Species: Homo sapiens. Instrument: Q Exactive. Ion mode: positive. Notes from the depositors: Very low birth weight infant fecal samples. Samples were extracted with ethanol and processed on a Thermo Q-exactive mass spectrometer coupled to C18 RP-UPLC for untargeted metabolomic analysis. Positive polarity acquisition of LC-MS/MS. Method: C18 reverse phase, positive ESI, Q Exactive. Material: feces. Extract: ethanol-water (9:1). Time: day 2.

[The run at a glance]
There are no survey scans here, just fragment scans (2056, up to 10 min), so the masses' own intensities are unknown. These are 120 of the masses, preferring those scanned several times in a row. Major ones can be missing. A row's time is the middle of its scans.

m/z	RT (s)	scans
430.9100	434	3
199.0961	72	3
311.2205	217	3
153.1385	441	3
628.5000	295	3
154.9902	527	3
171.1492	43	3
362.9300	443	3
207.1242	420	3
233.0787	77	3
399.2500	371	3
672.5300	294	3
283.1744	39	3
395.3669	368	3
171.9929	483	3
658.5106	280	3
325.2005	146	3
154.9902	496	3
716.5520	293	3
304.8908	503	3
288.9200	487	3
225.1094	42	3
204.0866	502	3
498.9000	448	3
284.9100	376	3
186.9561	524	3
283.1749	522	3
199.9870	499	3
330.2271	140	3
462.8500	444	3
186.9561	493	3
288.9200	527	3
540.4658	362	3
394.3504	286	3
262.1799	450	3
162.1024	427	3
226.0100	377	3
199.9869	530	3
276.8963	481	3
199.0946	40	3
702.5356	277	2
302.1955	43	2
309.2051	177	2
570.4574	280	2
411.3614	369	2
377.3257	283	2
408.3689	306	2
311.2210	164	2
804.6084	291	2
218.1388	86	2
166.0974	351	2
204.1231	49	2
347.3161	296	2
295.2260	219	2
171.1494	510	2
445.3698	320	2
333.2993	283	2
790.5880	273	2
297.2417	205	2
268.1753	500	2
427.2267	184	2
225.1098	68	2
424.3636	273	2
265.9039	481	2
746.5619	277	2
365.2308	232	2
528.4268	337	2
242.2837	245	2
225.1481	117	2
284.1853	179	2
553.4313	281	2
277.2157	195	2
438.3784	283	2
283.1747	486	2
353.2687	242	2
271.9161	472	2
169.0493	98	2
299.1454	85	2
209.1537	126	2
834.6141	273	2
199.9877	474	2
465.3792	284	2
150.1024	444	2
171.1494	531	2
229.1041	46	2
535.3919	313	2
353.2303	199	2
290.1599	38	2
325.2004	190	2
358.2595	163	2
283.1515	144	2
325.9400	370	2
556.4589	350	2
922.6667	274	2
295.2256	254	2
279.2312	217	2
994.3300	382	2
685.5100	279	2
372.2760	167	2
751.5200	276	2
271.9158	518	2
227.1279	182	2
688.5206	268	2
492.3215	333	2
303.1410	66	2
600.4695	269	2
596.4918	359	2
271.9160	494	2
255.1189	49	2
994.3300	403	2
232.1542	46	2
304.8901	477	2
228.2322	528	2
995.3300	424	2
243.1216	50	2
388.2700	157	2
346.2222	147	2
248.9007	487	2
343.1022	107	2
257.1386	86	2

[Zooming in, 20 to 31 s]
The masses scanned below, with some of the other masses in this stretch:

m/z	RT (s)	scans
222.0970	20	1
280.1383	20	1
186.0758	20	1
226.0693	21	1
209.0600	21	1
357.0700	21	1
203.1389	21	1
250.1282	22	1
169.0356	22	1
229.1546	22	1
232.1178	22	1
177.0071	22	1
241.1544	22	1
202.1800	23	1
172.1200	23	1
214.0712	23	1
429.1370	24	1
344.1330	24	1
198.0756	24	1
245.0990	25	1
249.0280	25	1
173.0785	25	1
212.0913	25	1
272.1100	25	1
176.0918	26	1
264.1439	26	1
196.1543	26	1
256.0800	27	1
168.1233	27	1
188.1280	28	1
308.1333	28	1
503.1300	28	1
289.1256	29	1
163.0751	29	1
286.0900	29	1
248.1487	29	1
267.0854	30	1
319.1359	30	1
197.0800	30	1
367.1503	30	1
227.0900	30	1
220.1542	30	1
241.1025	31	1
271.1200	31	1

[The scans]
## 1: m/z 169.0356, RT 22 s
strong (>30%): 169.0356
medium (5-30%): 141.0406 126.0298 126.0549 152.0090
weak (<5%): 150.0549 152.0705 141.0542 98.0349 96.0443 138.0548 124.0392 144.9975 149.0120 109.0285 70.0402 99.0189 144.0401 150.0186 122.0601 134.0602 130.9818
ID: Tentatively Uric acid, O=c1[nH]c(=O)c2[nH]c(O)nc2[nH]1 (C5H4N4O3, [M+H]+).
Structure candidates for C5H4N4O3 [M+H]+, most likely first:
0.52 Uric acid, O=c1[nH]c(=O)c2[nH]c(O)nc2[nH]1
0.04 2,4-dihydro-1H-pyrazolo[4,3-d]pyrimidine-3,5,7-trione, O=c1[nH]c(=O)c2[nH][nH]c(=O)c2[nH]1
0.44 other
Annotated peaks:
98.0349 C3H4N3O+ (C2HNO2 lost)
99.0189 C3H3N2O2+ (C2H2N2O lost)
126.0298 C4H4N3O2+ (HNCO lost)
141.0406 C4H5N4O2+ (CO lost)
169.0356 precursor

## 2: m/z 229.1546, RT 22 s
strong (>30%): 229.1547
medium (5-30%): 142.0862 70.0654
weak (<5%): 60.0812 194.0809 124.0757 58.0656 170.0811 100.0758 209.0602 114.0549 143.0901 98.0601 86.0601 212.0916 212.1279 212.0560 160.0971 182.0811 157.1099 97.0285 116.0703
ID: Likely Tmap, CC(C(=O)N1CCCC1C(=O)[O-])[N+](C)(C)C (C11H21N2O3, [M]+).
Structure candidates for C11H20N2O3 [M]+, most likely first:
0.78 Tmap, CC(C(=O)N1CCCC1C(=O)[O-])[N+](C)(C)C
0.22 other
Annotated peaks:
58.0656 C3H8N+ (C8H13NO3 lost)
60.0812 C3H10N+ protonated trimethylamine
70.0654 C4H8N+ pyrrolinium (proline/pyrrolidine immonium)
86.0601 C4H8NO+ (C7H13NO2 lost)
97.0285 C5H5O2+ (C6H16N2O lost)
98.0601 C5H8NO+ (C6H13NO2 lost)
100.0758 C5H10NO+ (C6H11NO2 lost)
114.0549 C5H8NO2+ (C6H13NO lost)
116.0703 C5H10NO2+ (C6H11NO lost)
124.0757 C7H10NO+ (C4H11NO2 lost)
142.0862 C7H12NO2+ (C4H9NO lost)
160.0971 C7H14NO3+ (C4H7N lost)
170.0811 C8H12NO3+ (C3H9N lost)
212.1279 C11H18NO3+ (NH3 lost)
229.1547 precursor

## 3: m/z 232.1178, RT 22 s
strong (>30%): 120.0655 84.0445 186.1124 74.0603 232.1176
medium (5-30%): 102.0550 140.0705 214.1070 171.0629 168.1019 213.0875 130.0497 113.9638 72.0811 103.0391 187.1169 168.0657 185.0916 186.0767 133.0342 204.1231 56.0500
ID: Ion formula C10H18NO5+; adduct and structure open.
Annotated peaks:
56.0500 C3H6N+ (C7H12O5 lost)
72.0811 C4H10N+ (C6H8O5 lost)
74.0603 C3H8NO+ (C7H10O4 lost)
84.0445 C4H6NO+ (C6H12O4 lost)
102.0550 C4H8NO2+ (C6H10O3 lost)
103.0391 C4H7O3+ (C6H11NO2 lost)
120.0655 C4H10NO3+ (C6H8O2 lost)
130.0497 C5H8NO3+ (C5H10O2 lost)
140.0705 C7H10NO2+ (C3H8O3 lost)
168.0657 C8H10NO3+
168.1019 C9H14NO2+ (CH2O2 + H2O lost)
186.0767 C8H12NO4+ (C2H6O lost)
186.1124 C9H16NO3+ (CH2O2 lost)
204.1231 C9H18NO4+ (CO lost)
214.1070 C10H16NO4+ (H2O lost)
232.1176 precursor

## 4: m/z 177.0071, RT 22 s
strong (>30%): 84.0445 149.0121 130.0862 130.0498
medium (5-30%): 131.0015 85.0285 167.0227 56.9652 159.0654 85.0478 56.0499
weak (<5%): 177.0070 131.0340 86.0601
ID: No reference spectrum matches. No formula scored well. Losses from the precursor: CO to 149.0121, CH2O2 to 131.0015. Low-mass fragments fit 85.0285 C4H5O2+, 84.0445 C4H6NO+, 56.0499 C3H6N+. Possible markers: 84.0445 (glutamate or glutamine fragment).

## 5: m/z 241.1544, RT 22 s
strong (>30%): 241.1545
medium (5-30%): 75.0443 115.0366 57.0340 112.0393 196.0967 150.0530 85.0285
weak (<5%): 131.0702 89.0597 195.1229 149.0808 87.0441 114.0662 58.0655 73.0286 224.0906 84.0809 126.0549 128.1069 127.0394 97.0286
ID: Best ion formula, uncertain: C12H21N2O3+. This scan alone may not settle the call.
Annotated peaks:
57.0340 C3H5O+ (C9H16N2O2 lost)
58.0655 C3H8N+ (C9H13NO3 lost)
73.0286 C3H5O2+ (C9H16N2O lost)
75.0443 C3H7O2+ (C9H14N2O lost)
84.0809 C5H10N+ (C7H11NO3 lost)
85.0285 C4H5O2+ (C8H16N2O lost)
87.0441 C4H7O2+ (C8H14N2O lost)
97.0286 C5H5O2+ (C7H16N2O lost)
112.0393 C5H6NO2+ (C7H15NO lost)
126.0549 C6H8NO2+ (C6H13NO lost)
127.0394 C6H7O3+ (C6H14N2 lost)
128.1069 C7H14NO+ (C5H7NO2 lost)
131.0702 C6H11O3+ (C6H10N2 lost)
196.0967 C10H14NO3+ (C2H7N lost)
241.1545 precursor

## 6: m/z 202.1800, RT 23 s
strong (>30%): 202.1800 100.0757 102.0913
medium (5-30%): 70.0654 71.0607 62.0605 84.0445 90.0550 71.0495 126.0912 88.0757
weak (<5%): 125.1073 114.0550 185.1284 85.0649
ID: Tentatively 4-Hydroxy-1-(2-hydroxyethyl)-2,2,6,6-tetramethylpiperidine, CC1(C)CC(O)CC(C)(C)N1CCO or a related isomer (C11H23NO2, [M+H]+).
Structure candidates for C11H23NO2 [M+H]+, most likely first:
0.27 4-Hydroxy-1-(2-hydroxyethyl)-2,2,6,6-tetramethylpiperidine, CC1(C)CC(O)CC(C)(C)N1CCO
0.73 other
Annotated peaks:
62.0605 C2H8NO+ (C9H16O lost)
70.0654 C4H8N+ (C7H16O2 lost)
71.0495 C4H7O+ (C7H17NO lost)
84.0445 C4H6NO+
85.0649 C5H9O+ (C6H15NO lost)
88.0757 C4H10NO+ (C7H14O lost)
90.0550 C3H8NO2+ (C8H16 lost)
100.0757 C5H10NO+ (C6H14O lost)
102.0913 C5H12NO+ (C6H12O lost)
202.1800 precursor

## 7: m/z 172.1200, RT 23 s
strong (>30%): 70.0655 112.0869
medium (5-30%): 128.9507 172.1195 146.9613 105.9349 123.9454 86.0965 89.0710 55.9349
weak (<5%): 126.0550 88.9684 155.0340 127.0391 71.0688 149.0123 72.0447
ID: Likely formula C6H13N5O ([M+H]+, ion C6H14N5O+).
Annotated peaks:
70.0655 C4H8N+ (C2H6N4O lost)
72.0447 C3H6NO+ (C3H8N4 lost)
89.0710 C3H9N2O+ (C3H5N3 lost)
112.0869 C5H10N3+ (CH4N2O lost)
172.1195 precursor

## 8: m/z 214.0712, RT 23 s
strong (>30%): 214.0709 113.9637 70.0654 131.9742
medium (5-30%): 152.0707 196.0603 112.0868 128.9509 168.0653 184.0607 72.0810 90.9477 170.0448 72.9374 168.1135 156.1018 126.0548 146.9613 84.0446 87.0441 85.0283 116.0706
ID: Best ion formula, uncertain: C9H12NO5+. This scan alone may not settle the call.

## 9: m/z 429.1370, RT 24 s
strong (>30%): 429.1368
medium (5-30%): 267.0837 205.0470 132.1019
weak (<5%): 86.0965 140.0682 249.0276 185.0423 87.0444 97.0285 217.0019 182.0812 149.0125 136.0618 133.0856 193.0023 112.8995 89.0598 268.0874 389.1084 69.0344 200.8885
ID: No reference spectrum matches. No formula scored well. Losses from the precursor: C6H10O5 to 267.0837. Low-mass fragments fit 87.0444 C4H7O2+, 86.0965 C5H12N+. Possible markers: 86.0965 (leucine or isoleucine immonium).

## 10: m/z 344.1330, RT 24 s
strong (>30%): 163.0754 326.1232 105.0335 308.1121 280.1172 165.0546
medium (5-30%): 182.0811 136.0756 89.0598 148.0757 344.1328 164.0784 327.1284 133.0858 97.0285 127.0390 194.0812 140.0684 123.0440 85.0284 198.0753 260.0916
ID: Likely formula C15H21NO8 ([M+H]+, ion C15H22NO8+).
Structure candidates for C15H21NO8 [M+H]+, most likely first:
0.17 N-(1-deoxy-fructopyranos-1-yl)-tyrosine betaine, O=C(O)C(Cc1ccc(O)cc1)NCC1(O)OCC(O)C(O)C1O
0.09 N-Fructosyl tyrosine, O=C(O)C(Cc1ccc(O)cc1)NCC1(O)OC(CO)C(O)C1O
0.74 other
Annotated peaks:
85.0284 C4H5O2+
89.0598 C4H9O2+
97.0285 C5H5O2+
105.0335 C7H5O+
123.0440 C7H7O2+
127.0390 C6H7O3+
133.0858 C6H13O3+
136.0756 C8H10NO+
148.0757 C9H10NO+ (C6H12O7 lost)
163.0754 C10H11O2+ (C5H11NO6 lost)
165.0546 C9H9O3+ (C6H13NO5 lost)
182.0811 C9H12NO3+ (C6H10O5 lost)
194.0812 C10H12NO3+ (C5H10O5 lost)
198.0753 C9H12NO4+ (C6H10O4 lost)
260.0916 C14H14NO4+
280.1172 C14H18NO5+ (CH2O2 + H2O lost)
308.1121 C15H18NO6+ (2 H2O lost)
326.1232 C15H20NO7+ (H2O lost)
344.1328 precursor

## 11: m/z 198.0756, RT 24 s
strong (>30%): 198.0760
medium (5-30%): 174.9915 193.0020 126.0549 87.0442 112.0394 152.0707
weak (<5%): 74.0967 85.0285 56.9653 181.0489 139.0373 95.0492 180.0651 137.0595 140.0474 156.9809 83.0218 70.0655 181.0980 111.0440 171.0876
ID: Probably not a sample metabolite as such: calcium adduct ion, CaC3H16N3O4+.

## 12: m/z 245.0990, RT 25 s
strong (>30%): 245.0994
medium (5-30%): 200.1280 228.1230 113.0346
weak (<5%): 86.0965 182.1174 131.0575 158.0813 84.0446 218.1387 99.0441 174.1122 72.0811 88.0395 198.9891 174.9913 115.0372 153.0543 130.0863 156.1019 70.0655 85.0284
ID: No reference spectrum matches. No formula scored well. Low-mass fragments fit 113.0346 C4H5N2O2+, 86.0965 C5H12N+. Possible markers: 86.0965 (leucine or isoleucine immonium).

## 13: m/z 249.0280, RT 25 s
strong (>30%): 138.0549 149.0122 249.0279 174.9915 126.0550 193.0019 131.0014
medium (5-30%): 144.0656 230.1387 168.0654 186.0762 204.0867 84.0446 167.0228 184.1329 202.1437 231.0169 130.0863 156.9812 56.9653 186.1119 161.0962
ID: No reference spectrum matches. No formula scored well. Losses from the precursor: H2O to 231.0169. Low-mass fragments fit 144.0656 C6H10NO3+, 84.0446 C4H6NO+. Possible markers: 84.0446 (glutamate or glutamine fragment).

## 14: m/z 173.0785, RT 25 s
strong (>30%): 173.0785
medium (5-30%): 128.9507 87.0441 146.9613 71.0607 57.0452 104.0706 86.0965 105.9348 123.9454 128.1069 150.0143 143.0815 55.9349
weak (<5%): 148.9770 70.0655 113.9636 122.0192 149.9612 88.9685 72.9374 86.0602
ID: Possibly a dimer of the ion at 87.0441. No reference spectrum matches. No formula scored well. Low-mass fragments fit 143.0815 C6H11N2O2+, 104.0706 C4H10NO2+, 71.0607 C3H7N2+, 70.0655 C4H8N+, 57.0452 C2H5N2+. Possible markers: 70.0655 (proline immonium).

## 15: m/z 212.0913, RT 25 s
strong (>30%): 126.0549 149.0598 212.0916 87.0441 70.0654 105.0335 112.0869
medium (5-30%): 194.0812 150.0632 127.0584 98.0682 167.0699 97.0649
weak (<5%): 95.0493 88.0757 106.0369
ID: Ion formula C10H14NO4+; adduct and structure open. Class: Pyridines and derivatives.
Structure candidates for C10H13NO4 [M+H]+, most likely first:
0.27 4-(3-hydroxy-2-methyl-4-oxo-1-pyridinyl)butanoic acid, Cc1c(O)c(=O)ccn1CCCC(=O)O
0.73 other
Annotated peaks:
70.0654 C4H8N+ (C6H6O4 lost)
87.0441 C4H7O2+ (C6H7NO2 lost)
88.0757 C4H10NO+ (C6H4O3 lost)
95.0493 C6H7O+ (C4H7NO3 lost)
97.0649 C6H9O+ (C4H5NO3 lost)
105.0335 C7H5O+ (C3H9NO3 lost)
126.0549 C6H8NO2+ (C4H6O2 lost)
149.0598 C9H9O2+ (CH5NO2 lost)
167.0699 C9H11O3+ (CH3NO lost)
194.0812 C10H12NO3+ (H2O lost)
212.0916 precursor

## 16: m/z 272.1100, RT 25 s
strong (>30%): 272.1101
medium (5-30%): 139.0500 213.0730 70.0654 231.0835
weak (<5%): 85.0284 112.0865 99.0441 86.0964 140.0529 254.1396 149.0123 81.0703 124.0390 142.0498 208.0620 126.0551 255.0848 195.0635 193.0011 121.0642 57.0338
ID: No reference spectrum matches. No formula scored well. Losses from the precursor: NH3 to 255.0848. Low-mass fragments fit 139.0500 C6H7N2O2+, 112.0865 C5H10N3+, 86.0964 C5H12N+, 85.0284 C4H5O2+, 81.0703 C6H9+, 70.0654 C4H8N+, 57.0338 C3H5O+. Possible markers: 70.0654 (proline immonium).

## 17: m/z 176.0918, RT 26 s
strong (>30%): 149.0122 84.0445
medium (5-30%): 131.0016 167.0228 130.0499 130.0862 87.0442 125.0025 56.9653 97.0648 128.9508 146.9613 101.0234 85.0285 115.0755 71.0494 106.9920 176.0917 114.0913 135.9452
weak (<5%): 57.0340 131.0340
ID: Ion formula C7H14NO4+; adduct and structure open. Much of the strong signal is not assigned to this ion.

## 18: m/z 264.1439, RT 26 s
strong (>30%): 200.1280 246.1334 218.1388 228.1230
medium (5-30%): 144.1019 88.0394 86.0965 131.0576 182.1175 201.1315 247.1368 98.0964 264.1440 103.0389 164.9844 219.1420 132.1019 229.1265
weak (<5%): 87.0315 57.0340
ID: Level 3: related to the [M+H]+ ion of a known compound, CC(C)CC(NC(C=O)C(O)C(O)C(O)CO)C(=O)O, with -CH2O (-30.0106 Da). Formula C11H21NO6, [M+H]+. The formula is firmer than the structure.
Annotated peaks:
86.0965 C5H12N+ (C6H10O6 lost)
88.0394 C3H6NO2+ (C8H16O4 lost)
98.0964 C6H12N+ (C5H10O6 lost)
132.1019 C6H14NO2+ (C5H8O4 lost)
144.1019 C7H14NO2+ (C4H8O4 lost)
182.1175 C10H16NO2+
200.1280 C10H18NO3+ (CH2O2 + H2O lost)
218.1388 C10H20NO4+ (CH2O2 lost)
228.1230 C11H18NO4+ (2 H2O lost)
246.1334 C11H20NO5+ (H2O lost)
264.1440 precursor

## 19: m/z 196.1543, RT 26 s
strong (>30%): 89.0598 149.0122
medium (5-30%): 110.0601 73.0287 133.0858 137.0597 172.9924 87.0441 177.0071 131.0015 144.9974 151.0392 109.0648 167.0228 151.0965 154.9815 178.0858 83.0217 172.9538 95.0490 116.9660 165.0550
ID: Tentatively 2-[2-(2-Ethoxyethoxy)ethoxy]ethanol, CCOCCOCCOCCO (C8H18O4, [M+NH4]+).
Structure candidates for C8H18O4 [M+NH4]+, most likely first:
0.52 2-[2-(2-Ethoxyethoxy)ethoxy]ethanol, CCOCCOCCOCCO
0.48 other
Annotated peaks:
73.0287 C3H5O2+
87.0441 C4H7O2+
89.0598 C4H9O2+
95.0490 C6H7O+
133.0858 C6H13O3+
151.0965 C6H15O4+ (C2H7N lost)

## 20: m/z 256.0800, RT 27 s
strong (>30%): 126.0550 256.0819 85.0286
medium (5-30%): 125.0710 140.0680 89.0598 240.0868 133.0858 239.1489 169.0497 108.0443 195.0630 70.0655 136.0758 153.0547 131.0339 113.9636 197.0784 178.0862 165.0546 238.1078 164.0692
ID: Tentatively Diroximel, COC(=O)C=CC(=O)OCCN1C(=O)CCC1=O or a related isomer (C11H13NO6, [M+H]+).
Structure candidates for C11H13NO6 [M+H]+, most likely first:
0.15 Diroximel, COC(=O)C=CC(=O)OCCN1C(=O)CCC1=O
0.85 other
Annotated peaks:
70.0655 C4H8N+ (C7H6O6 lost)
85.0286 C4H5O2+ (C7H9NO4 lost)
89.0598 C4H9O2+ (C7H5NO4 lost)
108.0443 C6H6NO+ (C5H8O5 lost)
126.0550 C6H8NO2+ (C5H6O4 lost)
131.0339 C5H7O4+ (C6H7NO2 lost)
136.0758 C8H10NO+ (C3H4O5 lost)
153.0547 C8H9O3+ (C3H5NO3 lost)
165.0546 C9H9O3+ (C2H5NO3 lost)
169.0497 C8H9O4+ (C3H5NO2 lost)
178.0862 C10H12NO2+ (CH2O4 lost)
256.0819 precursor

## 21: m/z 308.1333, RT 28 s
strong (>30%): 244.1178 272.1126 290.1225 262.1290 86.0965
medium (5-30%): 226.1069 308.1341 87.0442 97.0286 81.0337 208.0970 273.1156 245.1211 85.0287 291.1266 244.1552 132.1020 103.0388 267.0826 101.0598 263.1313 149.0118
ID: Likely formula C12H21NO8 ([M+H]+, ion C12H22NO8+). Class: Carboxylic acids and derivatives.
Structure candidates for C12H21NO8 [M+H]+, most likely first:
0.10 CC(C)CC(NC(=O)C1OC(O)C(O)C(O)C1O)C(=O)O (in silico)
0.90 other
Annotated peaks:
81.0337 C5H5O+
85.0287 C4H5O2+
86.0965 C5H12N+
87.0442 C4H7O2+
97.0286 C5H5O2+
101.0598 C5H9O2+
103.0388 C4H7O3+
132.1020 C6H14NO2+ (C6H8O6 lost)
208.0970 C11H14NO3+
226.1069 C11H16NO4+
244.1178 C11H18NO5+ (CH2O2 + H2O lost)
262.1290 C11H20NO6+ (CH2O2 lost)
272.1126 C12H18NO6+ (2 H2O lost)
290.1225 C12H20NO7+ (H2O lost)
308.1341 precursor

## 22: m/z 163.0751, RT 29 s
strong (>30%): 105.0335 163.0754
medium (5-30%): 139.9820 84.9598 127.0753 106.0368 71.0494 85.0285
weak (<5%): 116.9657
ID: Ion formula C10H11O2+; adduct and structure open. May be an in-source fragment.
Annotated peaks:
71.0494 C4H7O+ (C6H4O lost)
85.0285 C4H5O2+ (C6H6 lost)
105.0335 C7H5O+ (C3H6O lost)
163.0754 precursor

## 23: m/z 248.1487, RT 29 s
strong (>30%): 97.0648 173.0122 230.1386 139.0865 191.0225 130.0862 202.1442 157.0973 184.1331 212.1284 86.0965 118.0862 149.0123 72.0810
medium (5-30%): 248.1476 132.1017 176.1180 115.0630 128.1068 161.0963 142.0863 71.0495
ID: Likely formula C11H21NO5 ([M+H]+, ion C11H22NO5+).
Annotated peaks:
71.0495 C4H7O+ (C7H15NO4 lost)
72.0810 C4H10N+ (C7H12O5 lost)
86.0965 C5H12N+ (C6H10O5 lost)
97.0648 C6H9O+ (C5H13NO4 lost)
118.0862 C5H12NO2+ (C6H10O3 lost)
128.1068 C7H14NO+ (C4H8O4 lost)
130.0862 C6H12NO2+ (C5H10O3 lost)
132.1017 C6H14NO2+ (C5H8O3 lost)
142.0863 C7H12NO2+ (C4H10O3 lost)
184.1331 C10H18NO2+ (CH2O2 + H2O lost)
202.1442 C10H20NO3+ (CH2O2 lost)
212.1284 C11H18NO3+ (2 H2O lost)
230.1386 C11H20NO4+ (H2O lost)
248.1476 precursor

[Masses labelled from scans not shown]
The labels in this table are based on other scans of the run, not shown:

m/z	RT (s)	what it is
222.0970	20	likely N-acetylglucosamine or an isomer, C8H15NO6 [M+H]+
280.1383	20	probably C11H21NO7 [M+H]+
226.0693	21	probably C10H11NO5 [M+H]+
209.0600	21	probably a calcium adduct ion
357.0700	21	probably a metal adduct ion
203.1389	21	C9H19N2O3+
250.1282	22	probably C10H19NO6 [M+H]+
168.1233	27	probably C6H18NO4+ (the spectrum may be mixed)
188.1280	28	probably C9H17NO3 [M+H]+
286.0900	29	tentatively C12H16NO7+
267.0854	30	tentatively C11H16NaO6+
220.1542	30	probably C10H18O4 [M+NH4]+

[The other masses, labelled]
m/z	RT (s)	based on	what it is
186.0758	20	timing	probably [M+H-2H2O]+ of the molecule that gives 222.0970 (likely N-acetylglucosamine or an isomer)
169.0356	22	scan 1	tentatively Uric acid, C5H4N4O3 [M+H]+
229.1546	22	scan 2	likely Tmap, C11H21N2O3 [M]+
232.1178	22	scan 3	C10H18NO5+
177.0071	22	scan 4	unlabelled
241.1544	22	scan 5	tentatively C12H21N2O3+
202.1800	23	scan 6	tentatively 4-Hydroxy-1-(2-hydroxyethyl)-2,2,6,6-tetramethylpiperidine or an isomer, C11H23NO2 [M+H]+, usually a lab contaminant
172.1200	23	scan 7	probably C6H13N5O [M+H]+
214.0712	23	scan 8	tentatively C9H12NO5+
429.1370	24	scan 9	unlabelled
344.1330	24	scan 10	probably C15H21NO8 [M+H]+
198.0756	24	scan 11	probably a calcium adduct ion
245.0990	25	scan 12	unlabelled
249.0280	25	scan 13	unlabelled
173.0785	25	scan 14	unlabelled
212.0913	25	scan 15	C10H14NO4+
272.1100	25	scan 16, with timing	probably [M+Na]+ of the molecule that gives 250.1282 (C10H19NO6)
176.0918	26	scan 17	probably C7H14NO4+ (the spectrum may be mixed)
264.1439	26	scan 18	probably C11H21NO6 [M+H]+
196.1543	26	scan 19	tentatively 2-[2-(2-Ethoxyethoxy)ethoxy]ethanol, C8H18O4 [M+NH4]+, usually a lab contaminant
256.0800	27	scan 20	tentatively Diroximel or an isomer, C11H13NO6 [M+H]+
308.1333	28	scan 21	probably C12H21NO8 [M+H]+
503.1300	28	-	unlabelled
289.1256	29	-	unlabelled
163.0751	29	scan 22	C10H11O2+
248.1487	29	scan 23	probably C11H21NO5 [M+H]+
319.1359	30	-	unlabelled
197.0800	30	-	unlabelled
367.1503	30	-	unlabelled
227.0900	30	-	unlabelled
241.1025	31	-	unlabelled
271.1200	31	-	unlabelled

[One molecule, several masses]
- At 20 s, 2 masses probably come from one molecule, likely N-acetylglucosamine or an isomer (C8H15NO6): 222.0970 [M+H]+ and 186.0758 [M+H-2H2O]+.
- At 22 s, 2 masses probably come from one molecule, C10H19NO6: 250.1282 [M+H]+ and 272.1100 [M+Na]+.